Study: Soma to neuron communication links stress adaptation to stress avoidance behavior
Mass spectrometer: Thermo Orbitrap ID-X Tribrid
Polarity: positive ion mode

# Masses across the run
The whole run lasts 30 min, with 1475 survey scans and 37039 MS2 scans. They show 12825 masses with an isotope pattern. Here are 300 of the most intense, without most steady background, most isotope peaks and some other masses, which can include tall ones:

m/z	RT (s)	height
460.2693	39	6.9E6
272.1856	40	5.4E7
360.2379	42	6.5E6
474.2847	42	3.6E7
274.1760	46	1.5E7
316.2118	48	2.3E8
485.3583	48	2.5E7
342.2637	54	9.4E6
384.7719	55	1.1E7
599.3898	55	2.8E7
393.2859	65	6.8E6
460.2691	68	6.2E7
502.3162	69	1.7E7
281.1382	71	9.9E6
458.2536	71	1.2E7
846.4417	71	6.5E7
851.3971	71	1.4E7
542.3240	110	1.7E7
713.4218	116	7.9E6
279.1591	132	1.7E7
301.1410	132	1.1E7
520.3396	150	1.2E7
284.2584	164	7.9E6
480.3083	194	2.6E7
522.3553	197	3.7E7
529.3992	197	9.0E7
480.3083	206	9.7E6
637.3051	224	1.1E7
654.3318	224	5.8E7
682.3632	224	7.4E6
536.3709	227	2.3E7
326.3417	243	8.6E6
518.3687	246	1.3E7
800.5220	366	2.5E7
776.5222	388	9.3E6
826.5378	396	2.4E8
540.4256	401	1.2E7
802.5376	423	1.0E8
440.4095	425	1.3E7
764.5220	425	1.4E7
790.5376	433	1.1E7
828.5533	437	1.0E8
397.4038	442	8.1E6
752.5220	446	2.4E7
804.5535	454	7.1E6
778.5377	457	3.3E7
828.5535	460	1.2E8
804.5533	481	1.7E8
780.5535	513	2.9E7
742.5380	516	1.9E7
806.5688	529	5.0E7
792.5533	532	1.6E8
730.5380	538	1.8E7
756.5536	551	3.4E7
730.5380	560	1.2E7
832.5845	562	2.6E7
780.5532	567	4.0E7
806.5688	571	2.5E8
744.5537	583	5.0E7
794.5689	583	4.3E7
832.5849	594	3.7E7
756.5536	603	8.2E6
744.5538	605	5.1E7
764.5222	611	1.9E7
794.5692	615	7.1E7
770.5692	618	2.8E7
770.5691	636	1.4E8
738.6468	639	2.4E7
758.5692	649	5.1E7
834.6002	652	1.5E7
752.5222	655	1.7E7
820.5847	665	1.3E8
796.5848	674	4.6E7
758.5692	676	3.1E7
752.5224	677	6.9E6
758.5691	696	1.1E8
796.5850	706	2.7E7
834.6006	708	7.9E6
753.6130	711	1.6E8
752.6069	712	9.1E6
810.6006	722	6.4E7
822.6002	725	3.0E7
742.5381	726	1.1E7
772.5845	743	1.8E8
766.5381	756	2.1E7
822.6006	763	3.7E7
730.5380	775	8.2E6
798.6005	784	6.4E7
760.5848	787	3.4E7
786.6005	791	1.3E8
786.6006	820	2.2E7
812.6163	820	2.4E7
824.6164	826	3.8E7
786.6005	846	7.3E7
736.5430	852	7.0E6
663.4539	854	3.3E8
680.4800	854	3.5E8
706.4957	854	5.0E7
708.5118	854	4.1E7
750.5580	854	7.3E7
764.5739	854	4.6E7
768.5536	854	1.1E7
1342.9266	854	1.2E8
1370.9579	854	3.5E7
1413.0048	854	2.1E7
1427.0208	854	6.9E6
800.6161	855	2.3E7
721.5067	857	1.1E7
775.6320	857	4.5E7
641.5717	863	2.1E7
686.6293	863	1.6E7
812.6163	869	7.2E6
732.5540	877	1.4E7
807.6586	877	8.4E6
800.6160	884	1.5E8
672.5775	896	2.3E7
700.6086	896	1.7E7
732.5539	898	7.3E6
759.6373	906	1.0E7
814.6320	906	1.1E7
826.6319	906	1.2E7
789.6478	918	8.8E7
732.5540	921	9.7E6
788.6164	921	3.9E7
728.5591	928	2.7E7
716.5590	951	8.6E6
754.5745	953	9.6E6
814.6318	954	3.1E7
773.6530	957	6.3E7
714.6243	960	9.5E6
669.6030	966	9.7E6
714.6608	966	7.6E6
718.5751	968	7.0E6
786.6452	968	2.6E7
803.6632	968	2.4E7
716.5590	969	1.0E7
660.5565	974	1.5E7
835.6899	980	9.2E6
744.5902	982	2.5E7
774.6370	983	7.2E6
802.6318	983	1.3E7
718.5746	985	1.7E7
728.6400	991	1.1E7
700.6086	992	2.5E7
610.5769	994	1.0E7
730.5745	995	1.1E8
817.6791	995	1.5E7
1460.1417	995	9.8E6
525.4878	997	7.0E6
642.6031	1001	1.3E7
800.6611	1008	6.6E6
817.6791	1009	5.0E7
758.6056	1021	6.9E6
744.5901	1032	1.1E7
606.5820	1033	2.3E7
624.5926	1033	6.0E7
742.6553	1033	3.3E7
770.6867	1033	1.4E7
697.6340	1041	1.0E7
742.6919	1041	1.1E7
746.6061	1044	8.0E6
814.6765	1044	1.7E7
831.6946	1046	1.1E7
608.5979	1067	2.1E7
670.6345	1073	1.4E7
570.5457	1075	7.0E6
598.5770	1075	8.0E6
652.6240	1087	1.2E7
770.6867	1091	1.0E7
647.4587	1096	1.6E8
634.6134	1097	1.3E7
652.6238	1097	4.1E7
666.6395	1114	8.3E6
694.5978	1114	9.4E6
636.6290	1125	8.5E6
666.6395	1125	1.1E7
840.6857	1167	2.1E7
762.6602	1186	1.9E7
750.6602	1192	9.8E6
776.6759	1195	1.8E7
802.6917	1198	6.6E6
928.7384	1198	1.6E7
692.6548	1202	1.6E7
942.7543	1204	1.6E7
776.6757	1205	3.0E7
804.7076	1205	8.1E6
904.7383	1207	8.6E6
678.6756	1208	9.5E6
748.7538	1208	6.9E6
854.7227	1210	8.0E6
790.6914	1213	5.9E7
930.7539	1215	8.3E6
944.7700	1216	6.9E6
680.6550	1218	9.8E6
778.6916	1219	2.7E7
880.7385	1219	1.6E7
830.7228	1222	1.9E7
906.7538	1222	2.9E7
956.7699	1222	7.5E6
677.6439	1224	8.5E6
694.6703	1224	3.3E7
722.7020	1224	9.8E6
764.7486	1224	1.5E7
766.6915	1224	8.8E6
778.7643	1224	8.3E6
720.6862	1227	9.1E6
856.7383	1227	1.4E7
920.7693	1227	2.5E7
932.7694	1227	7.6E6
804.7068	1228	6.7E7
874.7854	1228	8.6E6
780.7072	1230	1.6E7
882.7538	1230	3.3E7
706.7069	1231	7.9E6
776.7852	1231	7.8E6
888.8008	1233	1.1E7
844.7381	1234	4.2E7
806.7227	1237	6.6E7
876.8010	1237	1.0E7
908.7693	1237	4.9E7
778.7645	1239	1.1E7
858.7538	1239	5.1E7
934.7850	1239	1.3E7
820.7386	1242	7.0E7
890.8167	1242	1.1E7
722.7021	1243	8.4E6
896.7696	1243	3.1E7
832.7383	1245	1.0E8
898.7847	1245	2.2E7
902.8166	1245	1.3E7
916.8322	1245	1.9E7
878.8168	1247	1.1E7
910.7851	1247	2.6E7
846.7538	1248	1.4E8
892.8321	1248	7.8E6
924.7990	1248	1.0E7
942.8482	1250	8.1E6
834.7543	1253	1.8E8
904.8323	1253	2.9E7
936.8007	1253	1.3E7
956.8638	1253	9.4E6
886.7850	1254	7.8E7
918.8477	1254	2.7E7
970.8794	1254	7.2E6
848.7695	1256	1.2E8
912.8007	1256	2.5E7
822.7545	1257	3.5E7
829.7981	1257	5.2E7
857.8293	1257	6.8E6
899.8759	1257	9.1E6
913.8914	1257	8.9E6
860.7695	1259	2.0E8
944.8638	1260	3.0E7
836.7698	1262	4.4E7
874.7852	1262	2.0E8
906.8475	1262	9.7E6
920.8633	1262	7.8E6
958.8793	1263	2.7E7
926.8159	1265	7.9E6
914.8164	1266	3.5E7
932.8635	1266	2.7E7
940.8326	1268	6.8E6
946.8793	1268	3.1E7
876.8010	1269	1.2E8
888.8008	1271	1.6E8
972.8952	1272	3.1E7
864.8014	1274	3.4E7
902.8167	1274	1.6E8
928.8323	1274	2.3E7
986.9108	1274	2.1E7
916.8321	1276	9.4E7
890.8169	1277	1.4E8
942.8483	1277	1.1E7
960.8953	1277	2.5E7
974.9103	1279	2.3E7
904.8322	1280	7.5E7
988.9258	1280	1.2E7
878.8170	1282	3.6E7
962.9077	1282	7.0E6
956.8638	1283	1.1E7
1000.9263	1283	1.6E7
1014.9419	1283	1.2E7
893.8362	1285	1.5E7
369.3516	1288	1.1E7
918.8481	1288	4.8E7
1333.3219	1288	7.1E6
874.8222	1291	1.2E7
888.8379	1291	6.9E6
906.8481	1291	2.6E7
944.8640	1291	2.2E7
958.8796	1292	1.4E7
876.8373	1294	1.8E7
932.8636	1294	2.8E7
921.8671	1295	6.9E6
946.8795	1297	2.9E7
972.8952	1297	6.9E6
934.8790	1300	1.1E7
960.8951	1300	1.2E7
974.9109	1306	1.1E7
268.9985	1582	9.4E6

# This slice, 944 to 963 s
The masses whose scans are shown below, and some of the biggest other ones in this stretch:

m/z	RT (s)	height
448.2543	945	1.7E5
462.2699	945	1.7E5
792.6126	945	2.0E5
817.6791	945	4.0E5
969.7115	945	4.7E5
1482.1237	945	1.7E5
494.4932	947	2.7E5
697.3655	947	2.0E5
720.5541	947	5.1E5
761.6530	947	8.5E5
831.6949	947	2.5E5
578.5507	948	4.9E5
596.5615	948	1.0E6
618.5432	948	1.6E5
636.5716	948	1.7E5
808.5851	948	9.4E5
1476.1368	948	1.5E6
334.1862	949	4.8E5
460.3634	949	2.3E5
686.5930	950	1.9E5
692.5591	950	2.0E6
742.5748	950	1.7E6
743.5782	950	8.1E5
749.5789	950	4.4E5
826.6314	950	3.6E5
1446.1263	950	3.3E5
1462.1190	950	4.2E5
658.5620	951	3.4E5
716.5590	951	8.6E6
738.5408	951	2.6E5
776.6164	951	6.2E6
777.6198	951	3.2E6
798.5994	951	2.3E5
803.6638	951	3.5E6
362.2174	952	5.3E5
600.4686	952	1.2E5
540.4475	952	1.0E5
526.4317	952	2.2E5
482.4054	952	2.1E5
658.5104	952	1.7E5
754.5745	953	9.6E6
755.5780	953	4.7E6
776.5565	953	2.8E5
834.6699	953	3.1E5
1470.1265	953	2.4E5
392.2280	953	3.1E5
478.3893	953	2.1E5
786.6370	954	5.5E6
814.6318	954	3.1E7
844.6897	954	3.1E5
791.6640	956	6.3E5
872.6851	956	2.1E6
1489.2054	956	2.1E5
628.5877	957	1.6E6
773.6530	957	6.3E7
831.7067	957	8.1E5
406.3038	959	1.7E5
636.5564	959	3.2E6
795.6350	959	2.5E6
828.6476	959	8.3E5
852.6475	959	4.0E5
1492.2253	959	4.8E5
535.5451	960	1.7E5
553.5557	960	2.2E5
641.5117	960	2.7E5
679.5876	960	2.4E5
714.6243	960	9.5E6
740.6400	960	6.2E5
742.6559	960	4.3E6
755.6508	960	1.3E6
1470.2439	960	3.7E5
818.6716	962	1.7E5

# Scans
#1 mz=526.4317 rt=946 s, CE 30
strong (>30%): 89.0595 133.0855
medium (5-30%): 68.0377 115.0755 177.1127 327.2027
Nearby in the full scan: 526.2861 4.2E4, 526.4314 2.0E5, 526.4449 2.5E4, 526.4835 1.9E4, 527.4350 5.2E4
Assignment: Likely formula C27H56O8 ([M+NH4]+, ion C27H60NO8+). Estimated probability 0.97.
Annotated peaks:
  m/z 115.0755 C6H11O2+
Chance of each structure for C27H56O8 [M+NH4]+:
  0.19 CCCCCCCCCCCCCOCCOCCOCCOCCOCCOCCOCCO
  0.10 CCCCCCCCCCCC(C)OCCOCCOCCOCCOCCOCCOCCO (in silico)
  0.71 something else

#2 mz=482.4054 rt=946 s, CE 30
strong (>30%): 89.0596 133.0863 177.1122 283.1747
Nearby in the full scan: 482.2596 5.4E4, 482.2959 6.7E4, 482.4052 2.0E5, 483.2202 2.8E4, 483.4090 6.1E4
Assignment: Likely formula C25H52O7 ([M+NH4]+, ion C25H56NO7+). Estimated probability 0.93. Class: Organooxygen compounds.
Annotated peaks:
  m/z 283.1747 C12H27O7+
Chance of each structure for C25H52O7 [M+NH4]+:
  0.28 CCCCCCCCCCCCCOCCOCCOCCOCCOCCOCCO
  0.06 CCCCCCCCCCCC(C)OCCOCCOCCOCCOCCOCCO (in silico)
  0.66 something else

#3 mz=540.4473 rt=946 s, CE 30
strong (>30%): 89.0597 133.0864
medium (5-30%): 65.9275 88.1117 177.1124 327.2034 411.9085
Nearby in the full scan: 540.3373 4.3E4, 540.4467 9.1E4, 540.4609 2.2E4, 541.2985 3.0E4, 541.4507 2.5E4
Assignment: The ion is C28H62NO8+. Estimated probability 0.98.

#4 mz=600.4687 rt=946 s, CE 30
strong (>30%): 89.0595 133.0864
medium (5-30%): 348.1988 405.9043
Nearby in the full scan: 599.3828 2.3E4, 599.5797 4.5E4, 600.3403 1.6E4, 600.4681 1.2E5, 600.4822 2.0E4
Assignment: Tentatively Polidocanol, CCCCCCCCCCCCOCCOCCOCCOCCOCCOCCOCCOCCOCCO or a related isomer (C30H62O10, [M+NH4]+). Estimated probability 0.67.
Annotated peaks:
  m/z 89.0595 C4H9O2+
  m/z 133.0864 C6H13O3+
Chance of each structure for C30H62O10 [M+NH4]+:
  0.32 Polidocanol, CCCCCCCCCCCCOCCOCCOCCOCCOCCOCCOCCOCCOCCO
  0.06 CCCCCCOCCOCCOCCOCCOCCOCCOCCOCCOCCOCCCCCC
  0.06 CCCCCCCOCCOCCOCCOCCOCCOCCOCCOCCOCCOCCCCC
  0.56 something else

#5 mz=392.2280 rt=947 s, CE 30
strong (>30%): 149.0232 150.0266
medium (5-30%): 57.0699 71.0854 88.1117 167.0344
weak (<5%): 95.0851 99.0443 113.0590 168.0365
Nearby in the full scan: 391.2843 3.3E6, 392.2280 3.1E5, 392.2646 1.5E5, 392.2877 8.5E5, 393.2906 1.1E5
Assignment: Best ion formula, uncertain: C18H34NO8+. This spectrum alone may not be enough to confirm it. Estimated probability 0.73. The spectrum may be mixed.
Annotated peaks:
  m/z 57.0699 C4H9+
  m/z 71.0854 C5H11+
  m/z 95.0851 C7H11+
  m/z 99.0443 C5H7O2+
  m/z 113.0590 C6H9O2+
  m/z 149.0232 C8H5O3+
  m/z 167.0344 C8H7O4+

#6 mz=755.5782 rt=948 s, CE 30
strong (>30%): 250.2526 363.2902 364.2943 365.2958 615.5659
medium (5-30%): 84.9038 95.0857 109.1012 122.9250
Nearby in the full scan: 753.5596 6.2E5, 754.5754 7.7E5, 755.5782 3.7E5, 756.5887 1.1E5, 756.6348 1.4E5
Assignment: Likely the lipid PE O-38:4 (C43H80NO7P, [M+H]+). The selected precursor is its M+1 isotope peak. Estimated probability 0.87.

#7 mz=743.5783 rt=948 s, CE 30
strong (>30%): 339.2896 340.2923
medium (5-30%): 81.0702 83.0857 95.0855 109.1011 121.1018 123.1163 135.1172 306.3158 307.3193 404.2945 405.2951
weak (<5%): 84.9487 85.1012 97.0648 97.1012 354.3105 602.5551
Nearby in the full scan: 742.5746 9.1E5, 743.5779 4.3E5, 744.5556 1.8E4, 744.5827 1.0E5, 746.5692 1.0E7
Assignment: Best ion formula, uncertain: C42H81NO7P+.

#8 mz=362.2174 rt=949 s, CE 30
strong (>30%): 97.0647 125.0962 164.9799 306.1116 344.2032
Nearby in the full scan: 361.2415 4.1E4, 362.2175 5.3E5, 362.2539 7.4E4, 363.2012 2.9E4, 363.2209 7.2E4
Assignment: Best ion formula, uncertain: C17H32NO7+. A better scan would help confirm this.

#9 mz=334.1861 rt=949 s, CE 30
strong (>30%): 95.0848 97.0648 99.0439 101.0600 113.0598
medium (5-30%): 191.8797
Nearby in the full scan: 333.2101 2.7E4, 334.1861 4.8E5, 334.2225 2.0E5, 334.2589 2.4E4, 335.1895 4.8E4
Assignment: The ion is C15H28NO7+. A better scan would help confirm this. Estimated probability 0.90.
Annotated peaks:
  m/z 95.0848 C7H11+
  m/z 97.0648 C6H9O+
  m/z 99.0439 C5H7O2+
  m/z 101.0600 C5H9O2+
  m/z 113.0598 C6H9O2+

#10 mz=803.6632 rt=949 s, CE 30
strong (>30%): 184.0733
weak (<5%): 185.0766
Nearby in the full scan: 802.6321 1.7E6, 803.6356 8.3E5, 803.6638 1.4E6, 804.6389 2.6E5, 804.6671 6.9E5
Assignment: Best ion formula, uncertain: C45H92N2O7P+. Estimated probability 0.72.
Annotated peaks:
  m/z 184.0733 C5H15NO4P+

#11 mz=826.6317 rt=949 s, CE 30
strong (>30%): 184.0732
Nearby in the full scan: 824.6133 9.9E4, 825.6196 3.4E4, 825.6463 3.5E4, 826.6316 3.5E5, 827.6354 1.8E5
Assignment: Best ion formula, uncertain: C47H89NO8P+.
Annotated peaks:
  m/z 184.0732 C5H15NO4P+

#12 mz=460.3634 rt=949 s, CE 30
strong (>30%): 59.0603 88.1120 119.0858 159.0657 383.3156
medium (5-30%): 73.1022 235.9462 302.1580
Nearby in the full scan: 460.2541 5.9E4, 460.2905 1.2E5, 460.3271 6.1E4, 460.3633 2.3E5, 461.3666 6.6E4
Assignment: The ion is C25H50NO6+. Estimated probability 0.96.
Annotated peaks:
  m/z 119.0858 C9H11+
  m/z 159.0657 C7H11O4+
  m/z 383.3156 C23H43O4+ (loss of C2H7NO2)

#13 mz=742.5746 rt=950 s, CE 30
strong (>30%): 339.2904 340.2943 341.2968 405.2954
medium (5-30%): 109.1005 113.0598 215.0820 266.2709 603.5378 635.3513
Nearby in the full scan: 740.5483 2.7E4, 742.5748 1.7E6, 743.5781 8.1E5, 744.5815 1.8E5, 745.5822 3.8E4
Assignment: Best ion formula, uncertain: C42H81NO7P+.

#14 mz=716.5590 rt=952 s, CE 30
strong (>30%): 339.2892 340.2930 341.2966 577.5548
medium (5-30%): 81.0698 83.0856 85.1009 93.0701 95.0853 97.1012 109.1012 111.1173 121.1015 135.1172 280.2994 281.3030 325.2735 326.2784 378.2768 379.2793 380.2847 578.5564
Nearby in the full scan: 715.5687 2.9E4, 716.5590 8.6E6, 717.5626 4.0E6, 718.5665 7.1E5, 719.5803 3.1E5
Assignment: The ion is C40H79NO7P+. Estimated probability 0.99.
Annotated peaks:
  m/z 81.0698 C6H9+
  m/z 83.0856 C6H11+
  m/z 85.1009 C6H13+
  m/z 93.0701 C7H9+
  m/z 95.0853 C7H11+
  m/z 97.1012 C7H13+
  m/z 109.1012 C8H13+
  m/z 111.1173 C8H15+
  m/z 121.1015 C9H13+
  m/z 135.1172 C10H15+
  m/z 280.2994 C19H38N+
  m/z 325.2735 C20H37O3+
  m/z 339.2892 C21H39O3+
  m/z 378.2768 C19H41NO4P+
  m/z 577.5548 C38H73O3+

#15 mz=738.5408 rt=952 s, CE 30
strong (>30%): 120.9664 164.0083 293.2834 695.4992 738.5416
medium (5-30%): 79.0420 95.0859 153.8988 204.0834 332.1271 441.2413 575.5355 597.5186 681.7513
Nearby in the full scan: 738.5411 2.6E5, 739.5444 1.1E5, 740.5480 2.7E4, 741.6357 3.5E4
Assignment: Likely formula C40H78NO7P ([M+Na]+, ion C40H78NNaO7P+). Estimated probability 0.93. Class: Glycerophospholipids.
Annotated peaks:
  m/z 79.0420 C5H5N+•
  m/z 95.0859 C7H11+
  m/z 164.0083 C2H8NNaO4P+
  m/z 293.2834 C20H37O+
  m/z 575.5355 C36H72NaO3+
  m/z 695.4992 C38H73NaO7P+ (loss of C2H5N)
  m/z 738.5416 C40H78NNaO7P+ precursor

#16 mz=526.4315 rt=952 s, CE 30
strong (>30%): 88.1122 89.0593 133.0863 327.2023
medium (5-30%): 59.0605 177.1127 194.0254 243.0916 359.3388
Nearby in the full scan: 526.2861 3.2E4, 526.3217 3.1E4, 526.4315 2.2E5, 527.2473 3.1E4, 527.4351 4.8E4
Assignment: The ion is C27H60NO8+. Estimated probability 0.94. Class: Organooxygen compounds.

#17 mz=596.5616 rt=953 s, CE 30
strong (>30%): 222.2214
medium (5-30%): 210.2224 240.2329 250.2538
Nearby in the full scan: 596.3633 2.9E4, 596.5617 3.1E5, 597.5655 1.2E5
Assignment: A weak lead: Cer 37:1;O3, C37H73NO4, [M+H]+. Estimated probability 0.61.
Annotated peaks:
  m/z 222.2214 C15H28N+

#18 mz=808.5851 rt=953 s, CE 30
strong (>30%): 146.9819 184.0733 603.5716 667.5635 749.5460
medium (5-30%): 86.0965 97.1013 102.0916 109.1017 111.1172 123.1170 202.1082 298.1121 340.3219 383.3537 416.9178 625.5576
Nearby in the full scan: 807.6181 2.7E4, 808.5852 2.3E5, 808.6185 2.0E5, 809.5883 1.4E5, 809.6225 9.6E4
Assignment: Best ion formula, uncertain: C46H83NO8P+. Estimated probability 0.58. The spectrum may be mixed.
Annotated peaks:
  m/z 86.0965 C5H12N+
  m/z 97.1013 C7H13+
  m/z 102.0916 C5H12NO+
  m/z 109.1017 C8H13+
  m/z 111.1172 C8H15+
  m/z 123.1170 C9H15+
  m/z 184.0733 C5H15NO4P+
  m/z 383.3537 C27H45N+•
  m/z 603.5716 C40H75O3+
  m/z 625.5576 C45H71N+•
  m/z 749.5460 C44H78O7P+ (loss of C2H5NO)

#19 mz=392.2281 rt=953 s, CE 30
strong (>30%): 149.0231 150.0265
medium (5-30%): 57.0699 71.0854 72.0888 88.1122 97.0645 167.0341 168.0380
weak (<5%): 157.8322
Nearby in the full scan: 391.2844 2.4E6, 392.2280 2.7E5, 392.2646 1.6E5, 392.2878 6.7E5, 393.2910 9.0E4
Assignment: Best ion formula, uncertain: C18H34NO8+. This spectrum alone may not be enough to confirm it. Estimated probability 0.73. The spectrum may be mixed.
Annotated peaks:
  m/z 57.0699 C4H9+
  m/z 71.0854 C5H11+
  m/z 97.0645 C6H9O+
  m/z 149.0231 C8H5O3+
  m/z 167.0341 C8H7O4+

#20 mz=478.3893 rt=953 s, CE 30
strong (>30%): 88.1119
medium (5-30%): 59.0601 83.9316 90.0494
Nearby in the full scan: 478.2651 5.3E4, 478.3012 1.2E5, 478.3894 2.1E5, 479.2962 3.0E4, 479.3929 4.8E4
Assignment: The ion is C29H52NO4+. A better scan would help confirm this. Estimated probability 0.91.
Annotated peaks:
  m/z 88.1119 C5H14N+

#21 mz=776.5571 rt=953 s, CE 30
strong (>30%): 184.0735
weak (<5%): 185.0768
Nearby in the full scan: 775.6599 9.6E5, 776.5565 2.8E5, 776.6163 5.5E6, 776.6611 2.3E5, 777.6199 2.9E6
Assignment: The ion is C43H80NNaO7P+. Estimated probability 0.98. Class: Glycerophospholipids. Another ion of the same compound would help confirm this.

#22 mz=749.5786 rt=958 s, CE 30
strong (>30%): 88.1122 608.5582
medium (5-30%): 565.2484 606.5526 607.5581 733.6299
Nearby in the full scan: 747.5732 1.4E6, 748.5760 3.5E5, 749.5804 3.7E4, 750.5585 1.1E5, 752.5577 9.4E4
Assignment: Precursor loses C2H8NO4P to 608.5582. Small ions: 88.1122 C5H14N+.

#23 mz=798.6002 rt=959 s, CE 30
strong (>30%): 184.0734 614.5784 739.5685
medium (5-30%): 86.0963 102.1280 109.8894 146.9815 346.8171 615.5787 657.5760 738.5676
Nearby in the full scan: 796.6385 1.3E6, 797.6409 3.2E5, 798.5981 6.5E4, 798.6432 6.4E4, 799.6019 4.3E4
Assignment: The ion is C45H85NO8P+. A better scan would help confirm this. Estimated probability 0.94.
Annotated peaks:
  m/z 86.0963 C5H12N+
  m/z 102.1280 C6H16N+
  m/z 184.0734 C5H15NO4P+

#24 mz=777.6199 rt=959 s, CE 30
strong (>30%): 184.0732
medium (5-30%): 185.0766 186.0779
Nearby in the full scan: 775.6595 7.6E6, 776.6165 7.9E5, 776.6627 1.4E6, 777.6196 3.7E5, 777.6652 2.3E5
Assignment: [M+H]+ of PC 35:0, C43H86NO8P. The selected precursor is its M+1 isotope peak. Estimated probability 0.93.

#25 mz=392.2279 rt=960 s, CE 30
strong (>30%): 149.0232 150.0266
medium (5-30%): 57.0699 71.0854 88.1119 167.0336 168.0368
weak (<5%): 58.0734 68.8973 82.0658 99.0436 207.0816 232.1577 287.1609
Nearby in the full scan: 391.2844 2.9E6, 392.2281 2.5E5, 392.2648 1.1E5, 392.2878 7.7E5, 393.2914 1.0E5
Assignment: Best ion formula, uncertain: C18H34NO8+. This spectrum alone may not be enough to confirm it. Estimated probability 0.73. The spectrum may be mixed.
Annotated peaks:
  m/z 57.0699 C4H9+
  m/z 71.0854 C5H11+
  m/z 149.0232 C8H5O3+
  m/z 167.0336 C8H7O4+

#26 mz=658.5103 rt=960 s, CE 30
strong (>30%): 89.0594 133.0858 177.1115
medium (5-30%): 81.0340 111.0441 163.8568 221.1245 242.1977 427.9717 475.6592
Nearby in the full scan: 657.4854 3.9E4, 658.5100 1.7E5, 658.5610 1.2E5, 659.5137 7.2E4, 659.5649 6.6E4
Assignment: The ion is C33H72NO11+. Estimated probability 0.95.
Annotated peaks:
  m/z 81.0340 C5H5O+
  m/z 89.0594 C4H9O2+
  m/z 111.0441 C6H7O2+
  m/z 133.0858 C6H13O3+
  m/z 177.1115 C8H17O4+

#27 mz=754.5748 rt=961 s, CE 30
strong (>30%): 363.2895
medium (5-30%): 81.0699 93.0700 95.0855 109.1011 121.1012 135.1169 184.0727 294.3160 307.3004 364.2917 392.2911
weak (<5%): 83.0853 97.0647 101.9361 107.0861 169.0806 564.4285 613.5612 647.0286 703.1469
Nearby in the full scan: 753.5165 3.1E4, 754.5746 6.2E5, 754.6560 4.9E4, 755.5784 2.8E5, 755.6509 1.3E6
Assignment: The ion is C43H81NO7P+. Estimated probability 1.00.
Annotated peaks:
  m/z 81.0699 C6H9+
  m/z 83.0853 C6H11+
  m/z 93.0700 C7H9+
  m/z 95.0855 C7H11+
  m/z 109.1011 C8H13+
  m/z 121.1012 C9H13+
  m/z 135.1169 C10H15+
  m/z 184.0727 C5H15NO4P+
  m/z 294.3160 C20H40N+
  m/z 363.2895 C23H39O3+
  m/z 392.2911 C20H43NO4P+

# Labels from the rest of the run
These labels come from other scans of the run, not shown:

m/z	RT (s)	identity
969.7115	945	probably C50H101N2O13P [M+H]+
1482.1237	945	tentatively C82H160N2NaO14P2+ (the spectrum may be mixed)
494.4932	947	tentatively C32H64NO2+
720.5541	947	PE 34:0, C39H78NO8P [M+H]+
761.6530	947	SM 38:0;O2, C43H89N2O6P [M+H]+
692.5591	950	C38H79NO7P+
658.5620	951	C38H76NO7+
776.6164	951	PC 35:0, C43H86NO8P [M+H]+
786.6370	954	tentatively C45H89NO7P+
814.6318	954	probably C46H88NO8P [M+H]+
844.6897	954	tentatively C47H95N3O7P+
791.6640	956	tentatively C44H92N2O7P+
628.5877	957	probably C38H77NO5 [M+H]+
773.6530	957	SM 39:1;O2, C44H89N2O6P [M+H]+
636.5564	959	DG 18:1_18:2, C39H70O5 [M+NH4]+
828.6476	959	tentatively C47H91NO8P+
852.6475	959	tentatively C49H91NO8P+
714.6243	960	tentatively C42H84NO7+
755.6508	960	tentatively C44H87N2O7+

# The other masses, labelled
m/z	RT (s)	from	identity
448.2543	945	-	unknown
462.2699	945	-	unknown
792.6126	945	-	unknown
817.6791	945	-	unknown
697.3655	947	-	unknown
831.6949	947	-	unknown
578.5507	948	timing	probably [M+H-H2O]+ of the molecule that gives 596.5615 (tentatively Cer 37:1;O3)
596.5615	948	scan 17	tentatively Cer 37:1;O3, C37H73NO4 [M+H]+
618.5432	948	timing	probably [M+Na]+ of the molecule that gives 596.5615 (tentatively Cer 37:1;O3)
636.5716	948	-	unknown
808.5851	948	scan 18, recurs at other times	tentatively C46H83NO8P+ (the spectrum may be mixed) (perhaps background, or a peak's tail)
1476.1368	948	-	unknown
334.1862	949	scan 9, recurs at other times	probably C15H28NO7+ (perhaps background, or a peak's tail)
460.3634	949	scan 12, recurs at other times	C25H50NO6+ (perhaps background, or a peak's tail)
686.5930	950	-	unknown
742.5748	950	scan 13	tentatively C42H81NO7P+
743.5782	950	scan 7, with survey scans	probably an isotope peak of 742.5748
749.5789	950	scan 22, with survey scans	probably an isotope peak of 746.5694
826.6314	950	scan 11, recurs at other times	tentatively C47H89NO8P+ (perhaps background, or a peak's tail)
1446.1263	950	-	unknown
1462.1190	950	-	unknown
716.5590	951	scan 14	C40H79NO7P+
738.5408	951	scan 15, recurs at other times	probably C40H78NO7P [M+Na]+ (perhaps background, or a peak's tail)
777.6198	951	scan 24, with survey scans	probably an isotope peak of 776.6164
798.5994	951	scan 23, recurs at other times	probably C45H85NO8P+ (perhaps background, or a peak's tail)
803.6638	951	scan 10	tentatively C45H92N2O7P+
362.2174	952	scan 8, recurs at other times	tentatively C17H32NO7+ (perhaps background, or a peak's tail)
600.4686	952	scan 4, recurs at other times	tentatively Polidocanol or an isomer, C30H62O10 [M+NH4]+, usually a lab contaminant (perhaps background, or a peak's tail)
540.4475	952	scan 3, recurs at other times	C28H62NO8+ (perhaps background, or a peak's tail)
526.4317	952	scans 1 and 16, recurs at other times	probably C27H56O8 [M+NH4]+ (perhaps background, or a peak's tail)
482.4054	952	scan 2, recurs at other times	probably C25H52O7 [M+NH4]+ (perhaps background, or a peak's tail)
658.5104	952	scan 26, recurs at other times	C33H72NO11+ (perhaps background, or a peak's tail)
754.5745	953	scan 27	C43H81NO7P+
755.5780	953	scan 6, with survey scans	probably an isotope peak of 754.5745
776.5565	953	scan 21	probably C43H80NNaO7P+
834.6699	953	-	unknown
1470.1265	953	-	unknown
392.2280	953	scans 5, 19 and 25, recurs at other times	tentatively C18H34NO8+ (the spectrum may be mixed) (perhaps background, or a peak's tail)
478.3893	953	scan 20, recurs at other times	probably C29H52NO4+ (perhaps background, or a peak's tail)
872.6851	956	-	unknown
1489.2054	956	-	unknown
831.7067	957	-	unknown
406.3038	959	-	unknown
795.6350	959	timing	probably [M+Na]+ of the molecule that gives 773.6530 (SM 39:1;O2)
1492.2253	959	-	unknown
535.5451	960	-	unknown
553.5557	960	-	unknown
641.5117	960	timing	probably [M+Na]+ of the molecule that gives 636.5564 (DG 18:1_18:2)
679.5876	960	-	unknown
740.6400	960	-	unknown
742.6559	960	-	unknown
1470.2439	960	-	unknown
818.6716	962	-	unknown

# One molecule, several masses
- At 948 s, 3 masses probably come from one molecule, tentatively Cer 37:1;O3 (C37H73NO4): 596.5615 [M+H]+, 618.5432 [M+Na]+ and 578.5507 [M+H-H2O]+.
- At 957 s, 2 masses probably come from one molecule, SM 39:1;O2 (C44H89N2O6P): 773.6530 [M+H]+ and 795.6350 [M+Na]+.
- At 959 s, 2 masses probably come from one molecule, DG 18:1_18:2 (C39H70O5): 636.5564 [M+NH4]+ and 641.5117 [M+Na]+.